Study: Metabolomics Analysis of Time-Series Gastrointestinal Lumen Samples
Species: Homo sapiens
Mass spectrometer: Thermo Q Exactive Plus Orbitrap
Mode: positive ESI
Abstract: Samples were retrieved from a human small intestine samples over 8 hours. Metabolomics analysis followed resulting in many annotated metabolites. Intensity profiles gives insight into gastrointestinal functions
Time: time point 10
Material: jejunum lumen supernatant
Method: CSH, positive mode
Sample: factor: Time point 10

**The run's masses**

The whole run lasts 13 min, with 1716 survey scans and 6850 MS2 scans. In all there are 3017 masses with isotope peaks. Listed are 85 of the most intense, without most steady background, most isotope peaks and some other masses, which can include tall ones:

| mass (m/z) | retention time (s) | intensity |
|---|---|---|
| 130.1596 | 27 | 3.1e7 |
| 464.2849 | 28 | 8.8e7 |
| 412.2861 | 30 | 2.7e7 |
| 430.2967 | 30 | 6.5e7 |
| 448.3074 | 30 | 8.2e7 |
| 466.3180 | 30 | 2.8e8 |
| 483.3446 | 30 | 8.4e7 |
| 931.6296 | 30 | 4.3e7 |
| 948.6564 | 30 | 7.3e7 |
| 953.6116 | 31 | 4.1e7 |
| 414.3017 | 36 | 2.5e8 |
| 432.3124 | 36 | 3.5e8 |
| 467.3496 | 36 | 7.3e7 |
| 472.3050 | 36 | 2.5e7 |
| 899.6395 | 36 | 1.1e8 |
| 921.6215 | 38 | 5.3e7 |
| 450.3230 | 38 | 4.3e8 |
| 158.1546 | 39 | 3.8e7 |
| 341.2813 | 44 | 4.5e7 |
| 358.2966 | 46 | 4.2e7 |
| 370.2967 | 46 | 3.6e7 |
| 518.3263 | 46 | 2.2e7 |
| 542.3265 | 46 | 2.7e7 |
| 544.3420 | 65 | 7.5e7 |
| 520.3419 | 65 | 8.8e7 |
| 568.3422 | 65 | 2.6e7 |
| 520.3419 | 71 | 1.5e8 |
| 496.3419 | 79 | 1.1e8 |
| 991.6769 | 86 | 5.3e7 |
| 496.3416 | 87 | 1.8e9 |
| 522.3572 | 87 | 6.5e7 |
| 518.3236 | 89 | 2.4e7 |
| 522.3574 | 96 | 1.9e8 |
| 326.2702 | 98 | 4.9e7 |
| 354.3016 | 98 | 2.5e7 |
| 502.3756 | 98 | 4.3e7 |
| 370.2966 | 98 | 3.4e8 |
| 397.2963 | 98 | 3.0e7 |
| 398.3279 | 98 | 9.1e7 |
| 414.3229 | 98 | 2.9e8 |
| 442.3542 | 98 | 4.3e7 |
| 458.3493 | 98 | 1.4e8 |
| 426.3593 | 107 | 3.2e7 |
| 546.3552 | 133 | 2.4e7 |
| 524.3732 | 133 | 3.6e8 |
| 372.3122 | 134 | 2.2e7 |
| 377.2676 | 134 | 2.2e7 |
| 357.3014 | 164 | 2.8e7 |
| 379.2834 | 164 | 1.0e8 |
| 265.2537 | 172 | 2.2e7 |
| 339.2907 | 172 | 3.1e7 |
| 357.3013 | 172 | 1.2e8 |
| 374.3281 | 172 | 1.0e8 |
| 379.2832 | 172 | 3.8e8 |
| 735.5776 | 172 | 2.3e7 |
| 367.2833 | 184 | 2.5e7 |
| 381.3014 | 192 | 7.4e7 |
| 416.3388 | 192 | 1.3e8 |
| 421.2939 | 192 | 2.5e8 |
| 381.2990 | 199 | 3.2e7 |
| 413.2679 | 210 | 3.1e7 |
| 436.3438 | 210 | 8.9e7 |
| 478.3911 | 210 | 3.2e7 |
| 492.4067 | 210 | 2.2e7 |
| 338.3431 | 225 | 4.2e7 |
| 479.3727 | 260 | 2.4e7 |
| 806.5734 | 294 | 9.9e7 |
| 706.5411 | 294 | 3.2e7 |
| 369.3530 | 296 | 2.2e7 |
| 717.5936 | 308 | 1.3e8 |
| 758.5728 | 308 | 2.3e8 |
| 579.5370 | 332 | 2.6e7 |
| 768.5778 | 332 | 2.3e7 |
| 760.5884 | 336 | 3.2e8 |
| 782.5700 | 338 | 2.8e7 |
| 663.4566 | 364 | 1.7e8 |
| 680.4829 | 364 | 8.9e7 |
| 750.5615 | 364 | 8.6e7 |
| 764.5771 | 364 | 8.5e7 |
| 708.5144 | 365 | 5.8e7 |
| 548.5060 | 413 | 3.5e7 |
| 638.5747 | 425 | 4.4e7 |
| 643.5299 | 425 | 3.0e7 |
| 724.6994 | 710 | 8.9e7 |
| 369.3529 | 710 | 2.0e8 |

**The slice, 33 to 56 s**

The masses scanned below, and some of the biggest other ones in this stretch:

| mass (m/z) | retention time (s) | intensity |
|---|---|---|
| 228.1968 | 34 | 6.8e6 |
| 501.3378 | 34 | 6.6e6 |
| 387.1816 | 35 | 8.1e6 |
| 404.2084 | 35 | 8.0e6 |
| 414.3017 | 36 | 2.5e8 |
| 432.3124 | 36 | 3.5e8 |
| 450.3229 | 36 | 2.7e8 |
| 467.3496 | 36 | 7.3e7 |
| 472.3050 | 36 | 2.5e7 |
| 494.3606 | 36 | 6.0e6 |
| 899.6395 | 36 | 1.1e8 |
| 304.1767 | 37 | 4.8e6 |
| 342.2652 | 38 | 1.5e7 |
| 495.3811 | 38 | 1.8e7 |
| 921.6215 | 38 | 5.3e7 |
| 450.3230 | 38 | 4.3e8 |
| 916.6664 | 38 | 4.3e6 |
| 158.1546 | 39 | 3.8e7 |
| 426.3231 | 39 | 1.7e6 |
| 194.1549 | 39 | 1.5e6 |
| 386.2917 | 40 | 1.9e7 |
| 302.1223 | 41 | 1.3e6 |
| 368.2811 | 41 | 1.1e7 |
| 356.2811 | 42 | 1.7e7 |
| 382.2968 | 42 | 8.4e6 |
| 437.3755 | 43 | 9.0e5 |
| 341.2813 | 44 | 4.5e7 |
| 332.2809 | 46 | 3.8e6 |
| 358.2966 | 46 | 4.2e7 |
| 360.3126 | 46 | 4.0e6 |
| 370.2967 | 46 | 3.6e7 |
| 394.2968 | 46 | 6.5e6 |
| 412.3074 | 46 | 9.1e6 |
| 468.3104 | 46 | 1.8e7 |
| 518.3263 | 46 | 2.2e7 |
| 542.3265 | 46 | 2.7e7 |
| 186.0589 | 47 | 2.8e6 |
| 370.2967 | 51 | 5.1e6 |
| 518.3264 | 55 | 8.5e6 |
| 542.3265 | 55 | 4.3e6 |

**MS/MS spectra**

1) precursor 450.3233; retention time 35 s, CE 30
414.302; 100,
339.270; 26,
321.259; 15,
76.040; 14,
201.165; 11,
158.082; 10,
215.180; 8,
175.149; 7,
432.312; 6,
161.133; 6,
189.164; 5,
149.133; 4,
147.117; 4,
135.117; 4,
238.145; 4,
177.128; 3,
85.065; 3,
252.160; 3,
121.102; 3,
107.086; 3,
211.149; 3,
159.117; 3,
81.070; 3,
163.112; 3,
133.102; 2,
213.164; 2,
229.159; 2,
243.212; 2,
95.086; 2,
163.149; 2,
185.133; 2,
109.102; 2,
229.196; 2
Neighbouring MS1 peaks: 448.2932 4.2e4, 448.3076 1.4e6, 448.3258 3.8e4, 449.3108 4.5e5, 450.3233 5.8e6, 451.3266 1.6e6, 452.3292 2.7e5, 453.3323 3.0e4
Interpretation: Neutral formula C26H43NO5 ([M+H]+); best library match Glycoursodeoxycholic acid, SMILES CC(CCC(=O)NCC(=O)O)C1CCC2C3C(O)CC4CC(O)CCC4(C)C3CCC12C. Ambiguous: glycodeoxycholic acid (CC(CCC(=O)NCC(=O)O)C1CCC2C3CCC4CC(O)CCC4(C)C3CC(O)C12C) fits too.
Assigned peaks: 76.040 = C2H6NO2+ | 81.070 = C6H9+ | 85.065 = C5H9O+ | 95.086 = C7H11+ | 107.086 = C8H11+ | 109.102 = C8H13+ | 121.102 = C9H13+ | 133.102 = C10H13+ | 135.117 = C10H15+ | 147.117 = C11H15+ | 149.133 = C11H17+ | 158.082 = C7H12NO3+ | 159.117 = C12H15+ | 161.133 = C12H17+ | 163.112 = C11H15O+ | 163.149 = C12H19+ | 175.149 = C13H19+ | 177.128 = C12H17O+ | 185.133 = C14H17+ | 189.164 = C14H21+ | 201.165 = C15H21+ | 211.149 = C16H19+ | 213.164 = C16H21+ | 215.180 = C16H23+ | 229.159 = C16H21O+ | 229.196 = C17H25+ | 238.145 = C13H20NO3+ | 243.212 = C18H27+ | 252.160 = C14H22NO3+ | 321.259 = C24H33+ | 339.270 = C24H35O+ | 414.302 = C26H40NO3+ loss of 2 H2O | 432.312 = C26H42NO4+ loss of H2O

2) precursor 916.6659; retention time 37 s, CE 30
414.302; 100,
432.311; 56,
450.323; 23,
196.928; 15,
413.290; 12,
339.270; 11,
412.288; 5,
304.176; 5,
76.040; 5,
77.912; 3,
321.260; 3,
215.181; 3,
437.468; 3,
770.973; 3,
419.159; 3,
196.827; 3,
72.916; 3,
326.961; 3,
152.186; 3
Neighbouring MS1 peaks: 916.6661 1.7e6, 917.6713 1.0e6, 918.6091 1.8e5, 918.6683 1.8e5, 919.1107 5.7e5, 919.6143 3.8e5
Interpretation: [2M+NH4]+ of C26H43NO5: Glycoursodeoxycholic acid, CC(CCC(=O)NCC(=O)O)C1CCC2C3C(O)CC4CC(O)CCC4(C)C3CCC12C, or an isomer much like it. Another ion of the same compound would help confirm this. (p = 0.93).
Assigned peaks: 76.040 = C2H6NO2+ | 304.176 = C14H26NO6+ | 339.270 = C24H35O+ | 413.290 = C21H39N3O5+• | 414.302 = C26H40NO3+ | 432.311 = C26H42NO4+ | 450.323 = C26H44NO5+

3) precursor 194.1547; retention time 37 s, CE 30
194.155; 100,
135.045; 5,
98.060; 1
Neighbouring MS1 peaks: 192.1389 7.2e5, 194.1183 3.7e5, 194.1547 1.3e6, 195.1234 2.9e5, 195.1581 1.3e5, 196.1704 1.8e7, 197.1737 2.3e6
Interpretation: The ion is C12H20NO+. Another ion of the same compound would help confirm this.

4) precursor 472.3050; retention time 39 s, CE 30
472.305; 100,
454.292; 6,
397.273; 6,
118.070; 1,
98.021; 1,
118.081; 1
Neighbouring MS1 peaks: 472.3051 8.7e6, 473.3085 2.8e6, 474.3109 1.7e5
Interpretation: Appears at about the same time as scan 1, and together they fit one molecule, C26H43NO5, as [M+H]+ there and [M+Na]+ here. Going by this scan only: Tentatively glycodeoxycholic acid, CC(CCC(=O)NCC(=O)O)C1CCC2C3CCC4CC(O)CCC4(C)C3CC(O)C12C (C26H43NO5, [M+Na]+).

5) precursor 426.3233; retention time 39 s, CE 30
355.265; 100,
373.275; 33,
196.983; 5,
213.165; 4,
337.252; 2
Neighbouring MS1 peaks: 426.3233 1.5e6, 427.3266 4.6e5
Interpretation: Tentatively cholic acid, CC(CCC(=O)O)C1CCC2C3C(O)CC4CC(O)CCC4(C)C3CC(O)C12C (C24H40O5, [M+NH4]+). (p = 0.64). Likely class: Steroids and steroid derivatives.
Assigned peaks: 355.265 = C24H35O2+ | 373.275 = C24H37O3+ loss of 2 H2O + NH3
Structure candidates for C24H40O5 [M+NH4]+, most likely first: cholic acid, CC(CCC(=O)O)C1CCC2C3C(O)CC4CC(O)CCC4(C)C3CC(O)C12C, p=0.64 | avicholic acid, CC(CCC(=O)O)C1C(O)CC2C3C(O)CC4CC(O)CCC4(C)C3CCC21C, p=0.04 | something else, p=0.32

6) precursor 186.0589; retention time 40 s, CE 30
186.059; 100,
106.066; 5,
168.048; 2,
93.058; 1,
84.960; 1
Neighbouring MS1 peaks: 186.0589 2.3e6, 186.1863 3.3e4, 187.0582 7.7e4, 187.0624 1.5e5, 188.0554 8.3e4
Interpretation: Tentative composition C8H12NO2S+. The call may need more than this one scan. (p = 0.73).
Assigned peaks: 93.058 = C6H7N+• | 106.066 = C7H8N+ loss of CH4O2S | 168.048 = C8H10NOS+ loss of H2O | 186.059 = precursor

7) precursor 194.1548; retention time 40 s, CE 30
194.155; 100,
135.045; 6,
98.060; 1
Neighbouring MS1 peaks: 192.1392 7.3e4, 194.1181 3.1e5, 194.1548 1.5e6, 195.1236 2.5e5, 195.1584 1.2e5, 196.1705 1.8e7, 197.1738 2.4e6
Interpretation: Tentative composition C12H20NO+. Another ion of the same compound would help confirm this.

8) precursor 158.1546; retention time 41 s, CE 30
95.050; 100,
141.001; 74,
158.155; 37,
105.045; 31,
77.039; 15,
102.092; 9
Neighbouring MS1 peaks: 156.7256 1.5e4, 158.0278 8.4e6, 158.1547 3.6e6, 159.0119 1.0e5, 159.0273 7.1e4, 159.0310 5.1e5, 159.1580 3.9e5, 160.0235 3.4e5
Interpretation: Tentative composition C9H20NO+. A better scan would help confirm this. Some main peaks are unassigned, so the spectrum may be mixed. The spectrum may be mixed.

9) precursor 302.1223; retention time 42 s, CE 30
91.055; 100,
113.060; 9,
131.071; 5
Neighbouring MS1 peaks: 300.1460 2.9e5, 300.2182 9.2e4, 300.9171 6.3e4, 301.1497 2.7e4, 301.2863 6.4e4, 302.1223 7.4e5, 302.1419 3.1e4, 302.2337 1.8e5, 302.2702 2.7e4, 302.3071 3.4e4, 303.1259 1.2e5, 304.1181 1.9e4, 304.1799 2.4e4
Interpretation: Ranked ion formulas (unconfirmed): C17H20NO2S+ 0.52. The first would be C17H19NO2S as [M+H]+. Under C17H20NO2S+: peaks explained: 113.060 C6H9O2+, 91.055 C7H7+.

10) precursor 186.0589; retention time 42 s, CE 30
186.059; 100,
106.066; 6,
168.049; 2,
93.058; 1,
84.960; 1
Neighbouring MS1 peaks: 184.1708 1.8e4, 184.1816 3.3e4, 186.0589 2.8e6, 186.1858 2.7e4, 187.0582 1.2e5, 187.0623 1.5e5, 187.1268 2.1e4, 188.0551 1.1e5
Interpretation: Tentative composition C8H12NO2S+. The call may need more than this one scan. (p = 0.82).
Assigned peaks: 93.058 = C6H7N+• | 106.066 = C7H8N+ loss of CH4O2S | 168.049 = C8H10NOS+ loss of H2O | 186.059 = precursor

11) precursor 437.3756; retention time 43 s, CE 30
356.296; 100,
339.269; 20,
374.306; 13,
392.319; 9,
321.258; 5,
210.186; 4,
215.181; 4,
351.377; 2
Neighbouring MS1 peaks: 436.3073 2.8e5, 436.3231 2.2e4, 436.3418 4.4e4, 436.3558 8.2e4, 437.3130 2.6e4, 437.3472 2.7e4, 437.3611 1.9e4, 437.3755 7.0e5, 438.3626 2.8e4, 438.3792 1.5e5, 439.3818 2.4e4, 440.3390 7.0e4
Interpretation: Likely formula C26H45NO3 ([M+NH4]+, ion C26H49N2O3+). (p = 0.70).
Assigned peaks: 210.186 = C13H24NO+ | 356.296 = C24H38NO+ | 374.306 = C24H40NO2+

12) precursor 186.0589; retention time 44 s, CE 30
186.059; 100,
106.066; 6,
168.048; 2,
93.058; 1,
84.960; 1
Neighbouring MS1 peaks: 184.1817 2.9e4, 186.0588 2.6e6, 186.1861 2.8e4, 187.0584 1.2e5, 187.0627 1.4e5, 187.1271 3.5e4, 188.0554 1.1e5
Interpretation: Tentative composition C8H12NO2S+. The call may need more than this one scan. (p = 0.74).
Assigned peaks: 93.058 = C6H7N+• | 106.066 = C7H8N+ loss of CH4O2S | 168.048 = C8H10NOS+ loss of H2O | 186.059 = precursor

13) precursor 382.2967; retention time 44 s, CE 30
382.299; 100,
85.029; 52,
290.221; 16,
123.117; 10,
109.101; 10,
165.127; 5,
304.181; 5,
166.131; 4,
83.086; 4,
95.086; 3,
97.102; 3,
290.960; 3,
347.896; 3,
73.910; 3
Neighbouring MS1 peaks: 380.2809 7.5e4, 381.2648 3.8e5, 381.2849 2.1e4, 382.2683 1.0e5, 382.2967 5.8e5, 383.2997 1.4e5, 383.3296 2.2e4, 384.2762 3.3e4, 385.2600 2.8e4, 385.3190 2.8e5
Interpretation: Tentative composition C22H40NO4+. (p = 0.73). Likely class: Fatty Acyls.
Assigned peaks: 83.086 = C6H11+ | 85.029 = C4H5O2+ | 95.086 = C7H11+ | 97.102 = C7H13+ | 109.101 = C8H13+ | 123.117 = C9H15+ | 165.127 = C11H17O+ | 382.299 = precursor

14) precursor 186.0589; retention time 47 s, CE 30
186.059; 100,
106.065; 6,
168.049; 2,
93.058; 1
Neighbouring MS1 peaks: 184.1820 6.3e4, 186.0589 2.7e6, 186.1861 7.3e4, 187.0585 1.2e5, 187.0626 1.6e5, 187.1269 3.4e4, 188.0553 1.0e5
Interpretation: Tentative composition C8H12NO2S+. The call may need more than this one scan. (p = 0.81).
Assigned peaks: 93.058 = C6H7N+• | 106.065 = C7H8N+ loss of CH4O2S | 168.049 = C8H10NOS+ loss of H2O | 186.059 = precursor

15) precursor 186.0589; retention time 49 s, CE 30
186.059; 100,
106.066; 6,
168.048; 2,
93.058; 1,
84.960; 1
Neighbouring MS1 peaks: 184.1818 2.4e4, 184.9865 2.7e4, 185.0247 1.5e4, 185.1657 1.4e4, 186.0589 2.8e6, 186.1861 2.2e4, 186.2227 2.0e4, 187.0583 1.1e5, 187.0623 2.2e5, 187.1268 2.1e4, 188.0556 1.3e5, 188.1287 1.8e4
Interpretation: Tentative composition C8H12NO2S+. The call may need more than this one scan. (p = 0.81).
Assigned peaks: 93.058 = C6H7N+• | 106.066 = C7H8N+ loss of CH4O2S | 168.048 = C8H10NOS+ loss of H2O | 186.059 = precursor

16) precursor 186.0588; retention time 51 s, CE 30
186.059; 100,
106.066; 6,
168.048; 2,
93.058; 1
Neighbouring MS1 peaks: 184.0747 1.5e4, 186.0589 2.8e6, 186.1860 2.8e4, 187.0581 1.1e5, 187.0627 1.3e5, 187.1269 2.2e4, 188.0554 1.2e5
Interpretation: Tentative composition C8H12NO2S+. The call may need more than this one scan. (p = 0.72).
Assigned peaks: 93.058 = C6H7N+• | 106.066 = C7H8N+ loss of CH4O2S | 168.048 = C8H10NOS+ loss of H2O | 186.059 = precursor

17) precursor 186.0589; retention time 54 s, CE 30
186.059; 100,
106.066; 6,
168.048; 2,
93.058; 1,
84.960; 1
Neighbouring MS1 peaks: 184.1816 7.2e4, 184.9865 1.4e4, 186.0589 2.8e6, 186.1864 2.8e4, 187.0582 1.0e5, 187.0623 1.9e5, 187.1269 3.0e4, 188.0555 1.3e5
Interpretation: Tentative composition C8H12NO2S+. The call may need more than this one scan. (p = 0.81).
Assigned peaks: 93.058 = C6H7N+• | 106.066 = C7H8N+ loss of CH4O2S | 168.048 = C8H10NOS+ loss of H2O | 186.059 = precursor

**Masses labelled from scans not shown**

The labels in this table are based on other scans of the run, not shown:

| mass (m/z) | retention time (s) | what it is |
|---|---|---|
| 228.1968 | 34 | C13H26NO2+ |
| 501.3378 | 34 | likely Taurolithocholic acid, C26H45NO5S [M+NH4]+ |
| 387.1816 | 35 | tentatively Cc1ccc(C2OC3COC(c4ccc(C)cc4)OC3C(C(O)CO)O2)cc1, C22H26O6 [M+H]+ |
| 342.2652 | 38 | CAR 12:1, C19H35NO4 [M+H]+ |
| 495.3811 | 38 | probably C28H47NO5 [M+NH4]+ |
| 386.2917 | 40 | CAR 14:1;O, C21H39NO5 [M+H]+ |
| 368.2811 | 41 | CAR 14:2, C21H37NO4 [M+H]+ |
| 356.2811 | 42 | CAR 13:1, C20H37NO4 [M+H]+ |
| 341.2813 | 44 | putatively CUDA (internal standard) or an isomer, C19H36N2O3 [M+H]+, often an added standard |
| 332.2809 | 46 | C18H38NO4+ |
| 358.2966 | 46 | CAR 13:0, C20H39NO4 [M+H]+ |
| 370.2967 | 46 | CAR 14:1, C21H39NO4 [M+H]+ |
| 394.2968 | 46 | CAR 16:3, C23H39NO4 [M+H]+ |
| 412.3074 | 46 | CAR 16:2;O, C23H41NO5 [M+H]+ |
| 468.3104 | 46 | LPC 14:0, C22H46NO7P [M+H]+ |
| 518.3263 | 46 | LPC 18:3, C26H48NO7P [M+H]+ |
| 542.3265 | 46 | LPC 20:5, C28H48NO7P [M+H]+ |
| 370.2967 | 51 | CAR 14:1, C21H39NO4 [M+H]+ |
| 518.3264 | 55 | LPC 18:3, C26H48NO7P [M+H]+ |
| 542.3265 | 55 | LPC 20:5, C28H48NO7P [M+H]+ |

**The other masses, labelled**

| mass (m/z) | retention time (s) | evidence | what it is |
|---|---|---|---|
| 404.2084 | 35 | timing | probably [M+NH4]+ of the molecule that gives 387.1816 (C22H26O6) |
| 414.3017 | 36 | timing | probably [M+H-2H2O]+ of the molecule that gives 450.3229 (putatively Glycoursodeoxycholic acid or an isomer) |
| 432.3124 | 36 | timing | probably [M+H-H2O]+ of the molecule that gives 450.3229 (putatively Glycoursodeoxycholic acid or an isomer) |
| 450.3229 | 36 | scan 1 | putatively Glycoursodeoxycholic acid or an isomer, C26H43NO5 [M+H]+ |
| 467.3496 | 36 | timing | probably [M+NH4]+ of the molecule that gives 450.3229 (putatively Glycoursodeoxycholic acid or an isomer) |
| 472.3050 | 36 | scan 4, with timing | tentatively glycodeoxycholic acid, C26H43NO5 [M+Na]+, though it may just be [M+Na]+ of the molecule that gives 450.3229 (putatively Glycoursodeoxycholic acid or an isomer) |
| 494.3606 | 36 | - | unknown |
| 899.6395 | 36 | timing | probably [2M+H]+ of the molecule that gives 450.3229 (putatively Glycoursodeoxycholic acid or an isomer) |
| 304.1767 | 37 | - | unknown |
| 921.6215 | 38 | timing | probably [2M+Na]+ of the molecule that gives 916.6664 (likely Glycoursodeoxycholic acid or an isomer) |
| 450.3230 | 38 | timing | probably [M+H]+ of the molecule that gives 916.6664 (likely Glycoursodeoxycholic acid or an isomer) |
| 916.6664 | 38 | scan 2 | likely Glycoursodeoxycholic acid or an isomer, C26H43NO5 [2M+NH4]+ |
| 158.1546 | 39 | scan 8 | tentatively C9H20NO+ (the spectrum may be mixed) |
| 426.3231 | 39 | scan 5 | tentatively cholic acid, C24H40O5 [M+NH4]+ |
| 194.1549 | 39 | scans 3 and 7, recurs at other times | probably C12H20NO+ (perhaps background, or a peak's tail) |
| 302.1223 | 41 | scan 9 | unknown |
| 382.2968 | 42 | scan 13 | tentatively C22H40NO4+ |
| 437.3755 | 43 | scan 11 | probably C26H45NO3 [M+NH4]+ |
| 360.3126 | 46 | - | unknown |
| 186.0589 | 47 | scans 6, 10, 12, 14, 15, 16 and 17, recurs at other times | tentatively C8H12NO2S+ (perhaps background, or a peak's tail) |

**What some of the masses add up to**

- At 35 s, 2 masses probably come from one molecule, tentatively Cc1ccc(C2OC3COC(c4ccc(C)cc4)OC3C(C(O)CO)O2)cc1 (C22H26O6): 387.1816 [M+H]+ and 404.2084 [M+NH4]+.
- At 36 s, 5 masses probably come from one molecule, putatively Glycoursodeoxycholic acid or an isomer (C26H43NO5): 450.3229 [M+H]+, 467.3496 [M+NH4]+, 432.3124 [M+H-H2O]+, 414.3017 [M+H-2H2O]+ and 899.6395 [2M+H]+.
- At 38 s, 3 masses probably come from one molecule, likely Glycoursodeoxycholic acid or an isomer (C26H43NO5): 916.6664 [2M+NH4]+, 450.3230 [M+H]+ and 921.6215 [2M+Na]+.